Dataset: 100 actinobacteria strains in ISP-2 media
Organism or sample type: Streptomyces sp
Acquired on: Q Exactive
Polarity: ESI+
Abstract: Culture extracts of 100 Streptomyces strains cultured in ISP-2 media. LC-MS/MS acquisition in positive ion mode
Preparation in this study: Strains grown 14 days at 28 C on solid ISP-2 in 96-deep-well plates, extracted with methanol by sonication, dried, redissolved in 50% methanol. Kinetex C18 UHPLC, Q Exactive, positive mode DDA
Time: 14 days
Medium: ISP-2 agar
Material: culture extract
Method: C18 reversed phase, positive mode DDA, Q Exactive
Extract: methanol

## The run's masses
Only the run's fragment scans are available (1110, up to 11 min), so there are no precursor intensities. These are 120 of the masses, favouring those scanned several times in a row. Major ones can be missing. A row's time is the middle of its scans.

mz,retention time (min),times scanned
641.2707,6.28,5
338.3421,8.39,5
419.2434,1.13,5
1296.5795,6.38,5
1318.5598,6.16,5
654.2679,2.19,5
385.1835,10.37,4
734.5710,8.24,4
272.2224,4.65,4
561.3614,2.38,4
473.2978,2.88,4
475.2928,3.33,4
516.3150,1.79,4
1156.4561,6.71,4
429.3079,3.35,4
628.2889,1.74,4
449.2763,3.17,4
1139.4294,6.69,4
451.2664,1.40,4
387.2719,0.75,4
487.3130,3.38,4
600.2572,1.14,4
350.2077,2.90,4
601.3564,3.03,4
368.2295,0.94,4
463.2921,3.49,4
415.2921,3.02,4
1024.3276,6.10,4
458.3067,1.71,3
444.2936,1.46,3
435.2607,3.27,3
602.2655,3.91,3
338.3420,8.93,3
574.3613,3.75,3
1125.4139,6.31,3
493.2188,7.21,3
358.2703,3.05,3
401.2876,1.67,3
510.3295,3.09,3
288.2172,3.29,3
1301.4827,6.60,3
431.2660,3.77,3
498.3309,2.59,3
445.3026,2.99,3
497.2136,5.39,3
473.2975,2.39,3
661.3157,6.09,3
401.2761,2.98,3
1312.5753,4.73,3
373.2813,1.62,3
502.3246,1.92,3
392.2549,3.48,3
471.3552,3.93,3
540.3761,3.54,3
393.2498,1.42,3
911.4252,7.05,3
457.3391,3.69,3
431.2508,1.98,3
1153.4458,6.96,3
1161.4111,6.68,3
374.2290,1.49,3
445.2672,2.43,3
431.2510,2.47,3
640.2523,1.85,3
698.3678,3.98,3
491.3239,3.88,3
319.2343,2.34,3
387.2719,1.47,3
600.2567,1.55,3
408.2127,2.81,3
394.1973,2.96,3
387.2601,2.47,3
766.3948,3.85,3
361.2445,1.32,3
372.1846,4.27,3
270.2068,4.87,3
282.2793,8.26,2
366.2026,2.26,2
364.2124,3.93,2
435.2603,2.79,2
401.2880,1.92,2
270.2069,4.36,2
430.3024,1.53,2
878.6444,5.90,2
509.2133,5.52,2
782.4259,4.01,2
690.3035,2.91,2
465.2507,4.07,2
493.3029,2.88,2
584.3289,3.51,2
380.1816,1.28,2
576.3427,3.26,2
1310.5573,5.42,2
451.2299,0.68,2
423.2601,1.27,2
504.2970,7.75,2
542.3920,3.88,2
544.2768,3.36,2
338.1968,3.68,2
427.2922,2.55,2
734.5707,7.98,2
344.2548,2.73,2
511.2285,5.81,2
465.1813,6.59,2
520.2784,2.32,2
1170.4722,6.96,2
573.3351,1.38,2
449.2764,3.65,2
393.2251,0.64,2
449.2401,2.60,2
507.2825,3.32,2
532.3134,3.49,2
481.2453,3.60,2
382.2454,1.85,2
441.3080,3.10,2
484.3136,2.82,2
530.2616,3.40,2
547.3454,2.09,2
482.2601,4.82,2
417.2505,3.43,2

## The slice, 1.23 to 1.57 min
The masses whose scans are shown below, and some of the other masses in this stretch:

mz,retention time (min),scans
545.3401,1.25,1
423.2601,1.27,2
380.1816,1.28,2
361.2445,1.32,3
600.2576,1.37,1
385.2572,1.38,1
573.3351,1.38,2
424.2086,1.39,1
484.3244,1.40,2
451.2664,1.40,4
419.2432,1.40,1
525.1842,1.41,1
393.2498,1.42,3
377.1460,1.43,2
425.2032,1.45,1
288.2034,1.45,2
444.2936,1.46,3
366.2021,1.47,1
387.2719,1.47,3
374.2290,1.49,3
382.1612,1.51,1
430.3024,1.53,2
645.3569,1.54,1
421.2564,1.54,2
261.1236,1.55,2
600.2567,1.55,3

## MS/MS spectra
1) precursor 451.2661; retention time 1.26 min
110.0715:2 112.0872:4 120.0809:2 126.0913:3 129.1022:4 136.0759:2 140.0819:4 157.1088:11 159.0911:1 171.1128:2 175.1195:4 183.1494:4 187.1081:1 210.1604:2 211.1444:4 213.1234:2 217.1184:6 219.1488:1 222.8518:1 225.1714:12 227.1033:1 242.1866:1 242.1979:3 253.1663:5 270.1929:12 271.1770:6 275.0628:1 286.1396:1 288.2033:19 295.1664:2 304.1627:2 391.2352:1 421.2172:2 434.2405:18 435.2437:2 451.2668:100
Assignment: Tentatively Arg-Leu-Tyr, CC(C)CC(NC(=O)C(N)CCCN=C(N)N)C(=O)NC(Cc1ccc(O)cc1)C(=O)O or a related isomer (C21H34N6O5, [M+H]+). Estimated probability 0.51.
Annotated peaks: 110.0715 = C5H8N3+ | 112.0872 = C5H10N3+ | 120.0809 = C8H10N+ | 126.0913 = C7H12NO+ | 129.1022 = C6H13N2O+ | 136.0759 = C8H10NO+ | 140.0819 = C6H10N3O+ | 157.1088 = C6H13N4O+ | 159.0911 = C10H11N2+ | 171.1128 = C8H15N2O2+ | 175.1195 = C6H15N4O2+ | 183.1494 = C10H19N2O+ | 187.1081 = C8H15N2O3+ | 210.1604 = C11H20N3O+ | 211.1444 = C11H19N2O2+ | 213.1234 = C10H17N2O3+ | 217.1184 = C9H17N2O4+ | 219.1488 = C13H19N2O+ | 225.1714 = C11H21N4O+ | 242.1866 = C12H24N3O2+ | 242.1979 = C11H24N5O+ | 253.1663 = C12H21N4O2+ | 270.1929 = C12H24N5O2+ | 271.1770 = C12H23N4O3+ | 286.1396 = C12H20N3O5+ | 288.2033 = C12H26N5O3+ | 295.1664 = C15H23N2O4+ | 304.1627 = C11H22N5O5+ | 391.2352 = C20H31N4O4+ | 434.2405 = C21H32N5O5+ | 451.2668 = precursor

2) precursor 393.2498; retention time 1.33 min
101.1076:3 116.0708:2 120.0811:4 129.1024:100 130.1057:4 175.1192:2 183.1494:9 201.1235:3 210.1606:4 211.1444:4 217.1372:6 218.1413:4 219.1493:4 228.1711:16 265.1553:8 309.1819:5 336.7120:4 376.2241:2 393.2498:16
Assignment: Tentatively Lys-Val-Phe, CC(C)C(NC(=O)C(N)CCCCN)C(=O)NC(Cc1ccccc1)C(=O)O or a related isomer (C20H32N4O4, [M+H]+). Estimated probability 0.52.
Annotated peaks: 120.0811 = C8H10N+ | 129.1024 = C6H13N2O+ | 183.1494 = C10H19N2O+ | 210.1606 = C11H20N3O+ | 211.1444 = C11H19N2O2+ | 219.1493 = C13H19N2O+ | 228.1711 = C11H22N3O2+ | 265.1553 = C14H21N2O3+ | 309.1819 = C16H25N2O4+ | 393.2498 = precursor
Structure candidates for C20H32N4O4 [M+H]+, most likely first: Lys-Val-Phe, CC(C)C(NC(=O)C(N)CCCCN)C(=O)NC(Cc1ccccc1)C(=O)O 23% | other 77%

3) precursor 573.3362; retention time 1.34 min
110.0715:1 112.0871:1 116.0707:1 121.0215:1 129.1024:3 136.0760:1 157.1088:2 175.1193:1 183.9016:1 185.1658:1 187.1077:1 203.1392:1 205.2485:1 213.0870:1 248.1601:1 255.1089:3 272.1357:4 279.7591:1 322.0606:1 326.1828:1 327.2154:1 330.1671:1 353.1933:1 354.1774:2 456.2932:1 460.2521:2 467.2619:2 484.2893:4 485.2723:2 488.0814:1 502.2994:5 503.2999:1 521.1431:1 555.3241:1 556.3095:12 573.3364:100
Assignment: Ion C24H45N8O8+, likely [M+H]+ of C24H44N8O8; structure open. Estimated probability 0.89.
Annotated peaks: 110.0715 = C5H8N3+ | 112.0871 = C5H10N3+ | 116.0707 = C5H10NO2+ | 129.1024 = C6H13N2O+ | 136.0760 = C8H10NO+ | 157.1088 = C6H13N4O+ | 175.1193 = C6H15N4O2+ | 185.1658 = C10H21N2O+ | 187.1077 = C8H15N2O3+ | 203.1392 = C9H19N2O3+ | 213.0870 = C9H13N2O4+ | 248.1601 = C10H22N3O4+ | 255.1089 = C10H15N4O4+ | 272.1357 = C10H18N5O4+ | 326.1828 = C14H24N5O4+ | 330.1671 = C14H24N3O6+ | 354.1774 = C15H24N5O5+ | 456.2932 = C20H38N7O5+ | 460.2521 = C18H34N7O7+ | 467.2619 = C21H35N6O6+ | 484.2893 = C21H38N7O6+ | 485.2723 = C21H37N6O7+ | 502.2994 = C21H40N7O7+ | 555.3241 = C24H43N8O7+ | 556.3095 = C24H42N7O8+ | 573.3364 = precursor

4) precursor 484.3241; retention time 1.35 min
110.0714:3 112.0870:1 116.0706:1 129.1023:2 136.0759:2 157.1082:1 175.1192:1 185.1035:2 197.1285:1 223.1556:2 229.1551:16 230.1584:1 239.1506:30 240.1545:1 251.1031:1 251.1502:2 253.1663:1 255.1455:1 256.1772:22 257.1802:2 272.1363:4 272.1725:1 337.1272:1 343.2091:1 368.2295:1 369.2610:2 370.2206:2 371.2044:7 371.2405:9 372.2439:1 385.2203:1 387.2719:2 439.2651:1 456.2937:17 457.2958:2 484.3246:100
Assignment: Ion C22H42N7O5+, likely [M+H]+ of C22H41N7O5; structure open. Estimated probability 0.99.
Annotated peaks: 110.0714 = C5H8N3+ | 112.0870 = C5H10N3+ | 129.1023 = C6H13N2O+ | 136.0759 = C8H10NO+ | 157.1082 = C6H13N4O+ | 175.1192 = C6H15N4O2+ | 185.1035 = C7H13N4O2+ | 223.1556 = C11H19N4O+ | 229.1551 = C11H21N2O3+ | 239.1506 = C11H19N4O2+ | 251.1031 = C12H15N2O4+ | 251.1502 = C12H19N4O2+ | 253.1663 = C12H21N4O2+ | 255.1455 = C11H19N4O3+ | 256.1772 = C11H22N5O2+ | 272.1363 = C10H18N5O4+ | 343.2091 = C14H27N6O4+ | 368.2295 = C17H30N5O4+ | 369.2610 = C17H33N6O3+ | 370.2206 = C15H28N7O4+ | 371.2044 = C15H27N6O5+ | 371.2405 = C16H31N6O4+ | 387.2719 = C17H35N6O4+ | 456.2937 = C20H38N7O5+ | 484.3246 = precursor

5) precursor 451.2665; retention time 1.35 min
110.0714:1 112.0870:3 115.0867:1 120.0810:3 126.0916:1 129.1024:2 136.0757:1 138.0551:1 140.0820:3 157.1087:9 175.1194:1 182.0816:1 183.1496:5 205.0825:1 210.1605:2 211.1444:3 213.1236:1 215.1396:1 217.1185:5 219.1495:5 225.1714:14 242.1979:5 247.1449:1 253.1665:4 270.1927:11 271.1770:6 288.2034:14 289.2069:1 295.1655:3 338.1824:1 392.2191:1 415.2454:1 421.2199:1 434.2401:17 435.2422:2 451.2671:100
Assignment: Tentatively Arg-Leu-Tyr, CC(C)CC(NC(=O)C(N)CCCN=C(N)N)C(=O)NC(Cc1ccc(O)cc1)C(=O)O or a related isomer (C21H34N6O5, [M+H]+). Estimated probability 0.51.
Annotated peaks: 110.0714 = C5H8N3+ | 112.0870 = C5H10N3+ | 115.0867 = C5H11N2O+ | 120.0810 = C8H10N+ | 126.0916 = C7H12NO+ | 129.1024 = C6H13N2O+ | 136.0757 = C8H10NO+ | 138.0551 = C7H8NO2+ | 140.0820 = C6H10N3O+ | 157.1087 = C6H13N4O+ | 175.1194 = C6H15N4O2+ | 182.0816 = C9H12NO3+ | 183.1496 = C10H19N2O+ | 205.0825 = C7H13N2O5+ | 210.1605 = C11H20N3O+ | 211.1444 = C11H19N2O2+ | 213.1236 = C10H17N2O3+ | 215.1396 = C10H19N2O3+ | 217.1185 = C9H17N2O4+ | 219.1495 = C13H19N2O+ | 225.1714 = C11H21N4O+ | 242.1979 = C11H24N5O+ | 247.1449 = C14H19N2O2+ | 253.1665 = C12H21N4O2+ | 270.1927 = C12H24N5O2+ | 271.1770 = C12H23N4O3+ | 288.2034 = C12H26N5O3+ | 295.1655 = C15H23N2O4+ | 338.1824 = C15H24N5O4+ | 392.2191 = C20H30N3O5+ | 415.2454 = C21H31N6O3+ | 421.2199 = C19H29N6O5+ | 434.2401 = C21H32N5O5+ | 451.2671 = precursor

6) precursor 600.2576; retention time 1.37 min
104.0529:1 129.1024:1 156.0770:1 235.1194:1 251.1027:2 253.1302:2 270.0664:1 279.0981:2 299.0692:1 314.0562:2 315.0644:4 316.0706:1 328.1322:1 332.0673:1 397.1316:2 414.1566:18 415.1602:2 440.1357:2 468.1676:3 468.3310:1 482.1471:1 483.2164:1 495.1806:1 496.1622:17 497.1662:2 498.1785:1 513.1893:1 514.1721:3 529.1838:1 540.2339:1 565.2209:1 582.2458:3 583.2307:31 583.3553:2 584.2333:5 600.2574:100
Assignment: Mass differences fit NH3 to 583.2307.

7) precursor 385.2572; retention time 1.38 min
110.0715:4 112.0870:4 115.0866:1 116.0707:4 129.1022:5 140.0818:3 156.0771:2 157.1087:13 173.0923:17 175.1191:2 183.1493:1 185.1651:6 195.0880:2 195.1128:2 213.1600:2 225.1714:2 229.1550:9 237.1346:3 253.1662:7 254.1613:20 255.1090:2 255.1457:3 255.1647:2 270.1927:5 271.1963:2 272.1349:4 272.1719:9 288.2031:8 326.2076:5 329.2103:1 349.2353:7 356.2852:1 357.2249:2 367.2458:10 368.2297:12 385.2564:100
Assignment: Mass differences fit NH3 to 368.2297, H2O to 367.2458, C2H4 to 357.2249, 2 H2O to 349.2353. Candidate ion formulas, none certain: C17H33N6O4+ 0.66. The first would be C17H32N6O4 as [M+H]+. If C17H33N6O4+: assigned ions: 368.2297 C17H30N5O4+, 367.2458 C17H31N6O3+, 357.2249 C15H29N6O4+, 349.2353 C17H29N6O2+, 326.2076 C16H28N3O4+, 288.2031 C12H26N5O3+, 272.1719 C11H22N5O3+, 272.1349 C10H18N5O4+, 270.1927 C12H24N5O2+, 255.1457 C11H19N4O3+, 255.1090 C10H15N4O4+, 254.1613 C11H20N5O2+, 253.1662 C12H21N4O2+, 237.1346 C11H17N4O2+, 229.1550 C11H21N2O3+, 225.1714 C11H21N4O+, 213.1600 C11H21N2O2+, 195.1128 C10H15N2O2+, 195.0880 C8H11N4O2+, 185.1651 C10H21N2O+, 183.1493 C10H19N2O+, 175.1191 C6H15N4O2+, 173.0923 C7H13N2O3+, 157.1087 C6H13N4O+, 156.0771 C6H10N3O2+, 140.0818 C6H10N3O+, 129.1022 C6H13N2O+, 116.0707 C5H10NO2+, 115.0866 C5H11N2O+, 112.0870 C5H10N3+, 110.0715 C5H8N3+.

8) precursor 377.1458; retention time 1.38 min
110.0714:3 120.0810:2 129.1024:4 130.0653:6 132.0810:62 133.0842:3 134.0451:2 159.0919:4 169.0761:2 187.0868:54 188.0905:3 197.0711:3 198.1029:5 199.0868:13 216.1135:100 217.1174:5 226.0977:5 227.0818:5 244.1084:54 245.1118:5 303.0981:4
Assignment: Tentatively NCC(=O)NC(Cc1c[nH]c2ccccc12)C(=O)NC(CC(=O)O)C(=O)O or a related isomer (C17H20N4O6, [M+H]+). Estimated probability 0.67.
Annotated peaks: 129.1024 = C6H13N2O+ | 130.0653 = C9H8N+ | 132.0810 = C9H10N+ | 159.0919 = C10H11N2+ | 187.0868 = C11H11N2O+ | 198.1029 = C12H12N3+ | 199.0868 = C12H11N2O+ | 216.1135 = C12H14N3O+ | 226.0977 = C13H12N3O+ | 227.0818 = C13H11N2O2+ | 244.1084 = C13H14N3O2+ | 303.0981 = C15H15N2O5+

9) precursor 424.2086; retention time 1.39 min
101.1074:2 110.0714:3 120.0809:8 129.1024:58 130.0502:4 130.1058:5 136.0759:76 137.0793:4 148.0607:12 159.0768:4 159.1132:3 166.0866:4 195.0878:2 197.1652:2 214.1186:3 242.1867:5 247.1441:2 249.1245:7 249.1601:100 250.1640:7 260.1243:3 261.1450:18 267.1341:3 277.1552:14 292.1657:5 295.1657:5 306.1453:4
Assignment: Ion C20H30N3O7+, likely [M+H]+ of C20H29N3O7; structure open. Estimated probability 0.96. Class: Polypeptides.
Annotated peaks: 120.0809 = C8H10N+ | 129.1024 = C6H13N2O+ | 136.0759 = C8H10NO+ | 148.0607 = C5H10NO4+ | 166.0866 = C9H12NO2+ | 242.1867 = C12H24N3O2+ | 249.1245 = C13H17N2O3+ | 249.1601 = C14H21N2O2+ | 261.1450 = C11H21N2O5+ | 277.1552 = C15H21N2O3+ | 292.1657 = C15H22N3O3+ | 295.1657 = C15H23N2O4+
Structure candidates for C20H29N3O7 [M+H]+, most likely first: Tyr-Leu-Glu, CC(C)CC(NC(=O)C(N)Cc1ccc(O)cc1)C(=O)NC(CCC(=O)O)C(=O)O 10% | Leu-Tyr-Glu, CC(C)CC(N)C(=O)NC(Cc1ccc(O)cc1)C(=O)NC(CCC(=O)O)C(=O)O 4% | other 86%

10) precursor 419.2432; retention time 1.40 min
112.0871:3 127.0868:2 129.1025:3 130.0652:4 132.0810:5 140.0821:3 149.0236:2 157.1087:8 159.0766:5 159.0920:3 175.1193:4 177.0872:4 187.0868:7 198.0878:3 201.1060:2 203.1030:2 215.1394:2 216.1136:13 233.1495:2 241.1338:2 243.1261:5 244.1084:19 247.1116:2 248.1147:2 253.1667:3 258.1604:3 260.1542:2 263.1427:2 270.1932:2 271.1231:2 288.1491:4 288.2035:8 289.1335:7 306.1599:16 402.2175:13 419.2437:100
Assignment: Ion C17H35N6O4S+, likely [M+H]+ of C17H34N6O4S; structure open. Estimated probability 0.81.
Annotated peaks: 112.0871 = C5H10N3+ | 127.0868 = C6H11N2O+ | 129.1025 = C6H13N2O+ | 130.0652 = C9H8N+ | 132.0810 = C9H10N+ | 140.0821 = C6H10N3O+ | 157.1087 = C6H13N4O+ | 159.0766 = C6H11N2O3+ | 159.0920 = C10H11N2+ | 175.1193 = C6H15N4O2+ | 177.0872 = C6H13N2O4+ | 187.0868 = C11H11N2O+ | 198.0878 = C8H12N3O3+ | 201.1060 = C9H17N2OS+ | 203.1030 = C8H15N2O4+ | 215.1394 = C10H19N2O3+ | 216.1136 = C12H14N3O+ | 233.1495 = C10H21N2O4+ | 244.1084 = C5H18N5O4S+ | 247.1116 = C10H19N2O3S+ | 253.1667 = C12H21N4O2+ | 258.1604 = C15H20N3O+ | 260.1542 = C10H22N5OS+ | 263.1427 = C11H23N2O3S+ | 270.1932 = C12H24N5O2+ | 271.1231 = C11H19N4O2S+ | 288.1491 = C11H22N5O2S+ | 288.2035 = C12H26N5O3+ | 289.1335 = C11H21N4O3S+ | 306.1599 = C11H24N5O3S+ | 402.2175 = C17H32N5O4S+ | 419.2437 = precursor

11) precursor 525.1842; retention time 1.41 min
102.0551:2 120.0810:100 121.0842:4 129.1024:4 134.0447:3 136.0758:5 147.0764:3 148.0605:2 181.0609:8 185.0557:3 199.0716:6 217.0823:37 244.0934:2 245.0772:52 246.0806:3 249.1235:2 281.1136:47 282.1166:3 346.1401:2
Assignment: Fragments with one fitting formula: 136.0758 C8H10NO+, 120.0810 C8H10N+.

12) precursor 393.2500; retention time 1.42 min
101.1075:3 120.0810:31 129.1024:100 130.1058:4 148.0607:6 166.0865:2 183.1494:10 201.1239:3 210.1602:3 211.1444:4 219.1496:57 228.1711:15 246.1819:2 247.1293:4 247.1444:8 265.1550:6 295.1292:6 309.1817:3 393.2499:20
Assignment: Tentatively Lys-Val-Phe, CC(C)C(NC(=O)C(N)CCCCN)C(=O)NC(Cc1ccccc1)C(=O)O or a related isomer (C20H32N4O4, [M+H]+). Estimated probability 0.52.
Annotated peaks: 120.0810 = C8H10N+ | 129.1024 = C6H13N2O+ | 148.0607 = C5H10NO4+ | 183.1494 = C10H19N2O+ | 219.1496 = C13H19N2O+ | 228.1711 = C11H22N3O2+ | 247.1444 = C14H19N2O2+ | 265.1550 = C14H21N2O3+ | 393.2499 = precursor
Structure candidates for C20H32N4O4 [M+H]+, most likely first: Lys-Val-Phe, CC(C)C(NC(=O)C(N)CCCCN)C(=O)NC(Cc1ccccc1)C(=O)O 23% | other 77%

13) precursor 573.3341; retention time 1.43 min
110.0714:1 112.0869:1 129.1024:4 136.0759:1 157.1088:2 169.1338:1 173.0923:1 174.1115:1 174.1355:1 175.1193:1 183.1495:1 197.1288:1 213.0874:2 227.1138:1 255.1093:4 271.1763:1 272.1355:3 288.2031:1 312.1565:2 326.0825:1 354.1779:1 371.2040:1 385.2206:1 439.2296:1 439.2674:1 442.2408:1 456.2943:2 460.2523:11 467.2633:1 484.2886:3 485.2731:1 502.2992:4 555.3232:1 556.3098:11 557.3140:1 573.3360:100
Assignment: Ion C24H45N8O8+, likely [M+H]+ of C24H44N8O8; structure open. Estimated probability 0.92.
Annotated peaks: 110.0714 = C5H8N3+ | 112.0869 = C5H10N3+ | 129.1024 = C6H13N2O+ | 136.0759 = C8H10NO+ | 157.1088 = C6H13N4O+ | 169.1338 = C9H17N2O+ | 173.0923 = C7H13N2O3+ | 174.1355 = C6H16N5O+ | 175.1193 = C6H15N4O2+ | 183.1495 = C10H19N2O+ | 197.1288 = C10H17N2O2+ | 213.0874 = C9H13N2O4+ | 227.1138 = C9H15N4O3+ | 255.1093 = C10H15N4O4+ | 271.1763 = C12H23N4O3+ | 272.1355 = C10H18N5O4+ | 288.2031 = C12H26N5O3+ | 354.1779 = C15H24N5O5+ | 371.2040 = C15H27N6O5+ | 385.2206 = C16H29N6O5+ | 439.2296 = C19H31N6O6+ | 439.2674 = C20H35N6O5+ | 442.2408 = C18H32N7O6+ | 456.2943 = C20H38N7O5+ | 460.2523 = C18H34N7O7+ | 484.2886 = C21H38N7O6+ | 485.2731 = C21H37N6O7+ | 502.2992 = C21H40N7O7+ | 556.3098 = C24H42N7O8+ | 573.3360 = precursor

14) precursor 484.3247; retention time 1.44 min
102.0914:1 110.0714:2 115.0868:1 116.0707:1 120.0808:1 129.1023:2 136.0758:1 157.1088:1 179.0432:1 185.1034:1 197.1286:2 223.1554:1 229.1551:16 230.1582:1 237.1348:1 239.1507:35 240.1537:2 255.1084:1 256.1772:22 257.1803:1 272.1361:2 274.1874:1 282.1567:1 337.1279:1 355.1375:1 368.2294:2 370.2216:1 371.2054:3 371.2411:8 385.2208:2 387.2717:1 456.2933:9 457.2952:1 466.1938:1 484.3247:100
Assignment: Ion C22H42N7O5+, likely [M+H]+ of C22H41N7O5; structure open. Estimated probability 0.99.
Annotated peaks: 110.0714 = C5H8N3+ | 129.1023 = C6H13N2O+ | 197.1286 = C10H17N2O2+ | 229.1551 = C11H21N2O3+ | 239.1507 = C11H19N4O2+ | 256.1772 = C11H22N5O2+ | 272.1361 = C10H18N5O4+ | 368.2294 = C17H30N5O4+ | 371.2054 = C15H27N6O5+ | 371.2411 = C16H31N6O4+ | 385.2208 = C16H29N6O5+ | 456.2933 = C20H38N7O5+ | 484.3247 = precursor

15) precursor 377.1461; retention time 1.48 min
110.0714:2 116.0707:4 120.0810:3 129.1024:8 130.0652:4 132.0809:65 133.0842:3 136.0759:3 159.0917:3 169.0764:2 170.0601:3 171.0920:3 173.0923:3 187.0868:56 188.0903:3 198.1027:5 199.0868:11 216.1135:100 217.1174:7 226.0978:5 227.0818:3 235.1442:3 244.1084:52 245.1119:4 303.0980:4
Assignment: Tentatively NCC(=O)NC(Cc1c[nH]c2ccccc12)C(=O)NC(CC(=O)O)C(=O)O or a related isomer (C17H20N4O6, [M+H]+). Estimated probability 0.67. Class: Carboxylic acids and derivatives.
Annotated peaks: 129.1024 = C6H13N2O+ | 130.0652 = C9H8N+ | 132.0809 = C9H10N+ | 187.0868 = C11H11N2O+ | 198.1027 = C12H12N3+ | 199.0868 = C12H11N2O+ | 216.1135 = C12H14N3O+ | 226.0978 = C13H12N3O+ | 244.1084 = C13H14N3O2+

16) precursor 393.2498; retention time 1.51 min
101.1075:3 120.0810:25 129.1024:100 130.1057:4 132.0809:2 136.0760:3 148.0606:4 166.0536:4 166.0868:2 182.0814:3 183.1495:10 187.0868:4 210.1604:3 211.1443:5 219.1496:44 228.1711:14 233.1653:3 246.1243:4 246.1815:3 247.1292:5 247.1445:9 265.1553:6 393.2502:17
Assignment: Tentatively Lys-Val-Phe, CC(C)C(NC(=O)C(N)CCCCN)C(=O)NC(Cc1ccccc1)C(=O)O or a related isomer (C20H32N4O4, [M+H]+). Estimated probability 0.52. Class: Polypeptides.
Annotated peaks: 120.0810 = C8H10N+ | 129.1024 = C6H13N2O+ | 148.0606 = C5H10NO4+ | 183.1495 = C10H19N2O+ | 211.1443 = C11H19N2O2+ | 219.1496 = C13H19N2O+ | 228.1711 = C11H22N3O2+ | 246.1243 = C13H16N3O2+ | 247.1445 = C14H19N2O2+ | 265.1553 = C14H21N2O3+ | 393.2502 = precursor
Structure candidates for C20H32N4O4 [M+H]+, most likely first: Lys-Val-Phe, CC(C)C(NC(=O)C(N)CCCCN)C(=O)NC(Cc1ccccc1)C(=O)O 23% | other 77%

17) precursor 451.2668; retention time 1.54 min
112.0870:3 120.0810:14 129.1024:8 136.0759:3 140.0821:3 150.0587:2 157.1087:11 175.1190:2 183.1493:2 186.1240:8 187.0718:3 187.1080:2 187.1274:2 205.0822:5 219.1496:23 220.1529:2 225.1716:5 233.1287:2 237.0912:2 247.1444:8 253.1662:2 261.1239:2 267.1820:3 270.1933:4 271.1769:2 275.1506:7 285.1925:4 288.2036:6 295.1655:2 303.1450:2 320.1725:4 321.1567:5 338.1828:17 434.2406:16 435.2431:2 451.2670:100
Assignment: Tentatively Arg-Tyr-Ile, CCC(C)C(NC(=O)C(Cc1ccc(O)cc1)NC(=O)C(N)CCCN=C(N)N)C(=O)O or a related isomer (C21H34N6O5, [M+H]+). Estimated probability 0.50. Class: Polypeptides.
Annotated peaks: 112.0870 = C5H10N3+ | 120.0810 = C8H10N+ | 129.1024 = C6H13N2O+ | 136.0759 = C8H10NO+ | 140.0821 = C6H10N3O+ | 157.1087 = C6H13N4O+ | 175.1190 = C6H15N4O2+ | 183.1493 = C10H19N2O+ | 186.1240 = C8H16N3O2+ | 187.0718 = C7H11N2O4+ | 187.1080 = C8H15N2O3+ | 205.0822 = C7H13N2O5+ | 219.1496 = C13H19N2O+ | 225.1716 = C11H21N4O+ | 233.1287 = C13H17N2O2+ | 237.0912 = C16H13O2+ | 247.1444 = C14H19N2O2+ | 253.1662 = C12H21N4O2+ | 261.1239 = C14H17N2O3+ | 267.1820 = C13H23N4O2+ | 270.1933 = C12H24N5O2+ | 271.1769 = C12H23N4O3+ | 275.1506 = C14H19N4O2+ | 285.1925 = C13H25N4O3+ | 288.2036 = C12H26N5O3+ | 295.1655 = C15H23N2O4+ | 303.1450 = C15H19N4O3+ | 320.1725 = C15H22N5O3+ | 321.1567 = C15H21N4O4+ | 338.1828 = C15H24N5O4+ | 434.2406 = C21H32N5O5+ | 451.2670 = precursor

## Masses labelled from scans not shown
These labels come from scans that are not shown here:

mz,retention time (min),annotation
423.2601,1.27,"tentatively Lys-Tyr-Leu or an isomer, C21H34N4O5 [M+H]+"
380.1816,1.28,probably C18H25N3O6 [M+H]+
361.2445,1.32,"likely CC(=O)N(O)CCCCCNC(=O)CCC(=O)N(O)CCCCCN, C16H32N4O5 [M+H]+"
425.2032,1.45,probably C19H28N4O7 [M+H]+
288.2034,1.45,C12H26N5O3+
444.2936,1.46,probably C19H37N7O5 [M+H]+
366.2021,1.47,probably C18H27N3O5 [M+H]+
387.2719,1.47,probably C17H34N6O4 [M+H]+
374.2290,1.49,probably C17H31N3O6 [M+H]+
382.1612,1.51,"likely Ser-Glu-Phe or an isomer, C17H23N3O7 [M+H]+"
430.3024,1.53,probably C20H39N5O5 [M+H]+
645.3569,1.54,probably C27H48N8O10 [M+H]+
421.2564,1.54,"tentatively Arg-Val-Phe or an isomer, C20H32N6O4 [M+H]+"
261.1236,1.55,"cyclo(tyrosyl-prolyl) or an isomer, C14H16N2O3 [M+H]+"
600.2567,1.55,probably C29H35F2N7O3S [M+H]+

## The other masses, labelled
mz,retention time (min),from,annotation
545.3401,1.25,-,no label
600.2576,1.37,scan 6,no label
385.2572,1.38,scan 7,no label
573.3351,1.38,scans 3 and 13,probably C24H44N8O8 [M+H]+
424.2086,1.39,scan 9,probably C20H29N3O7 [M+H]+
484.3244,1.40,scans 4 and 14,probably C22H41N7O5 [M+H]+
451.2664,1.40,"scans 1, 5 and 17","tentatively Arg-Leu-Tyr or an isomer, C21H34N6O5 [M+H]+"
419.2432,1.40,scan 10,probably C17H34N6O4S [M+H]+
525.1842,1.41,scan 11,no label
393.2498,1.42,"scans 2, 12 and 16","tentatively Lys-Val-Phe or an isomer, C20H32N4O4 [M+H]+"
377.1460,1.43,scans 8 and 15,"tentatively NCC(=O)NC(Cc1c[nH]c2ccccc12)C(=O)NC(CC(=O)O)C(=O)O or an isomer, C17H20N4O6 [M+H]+"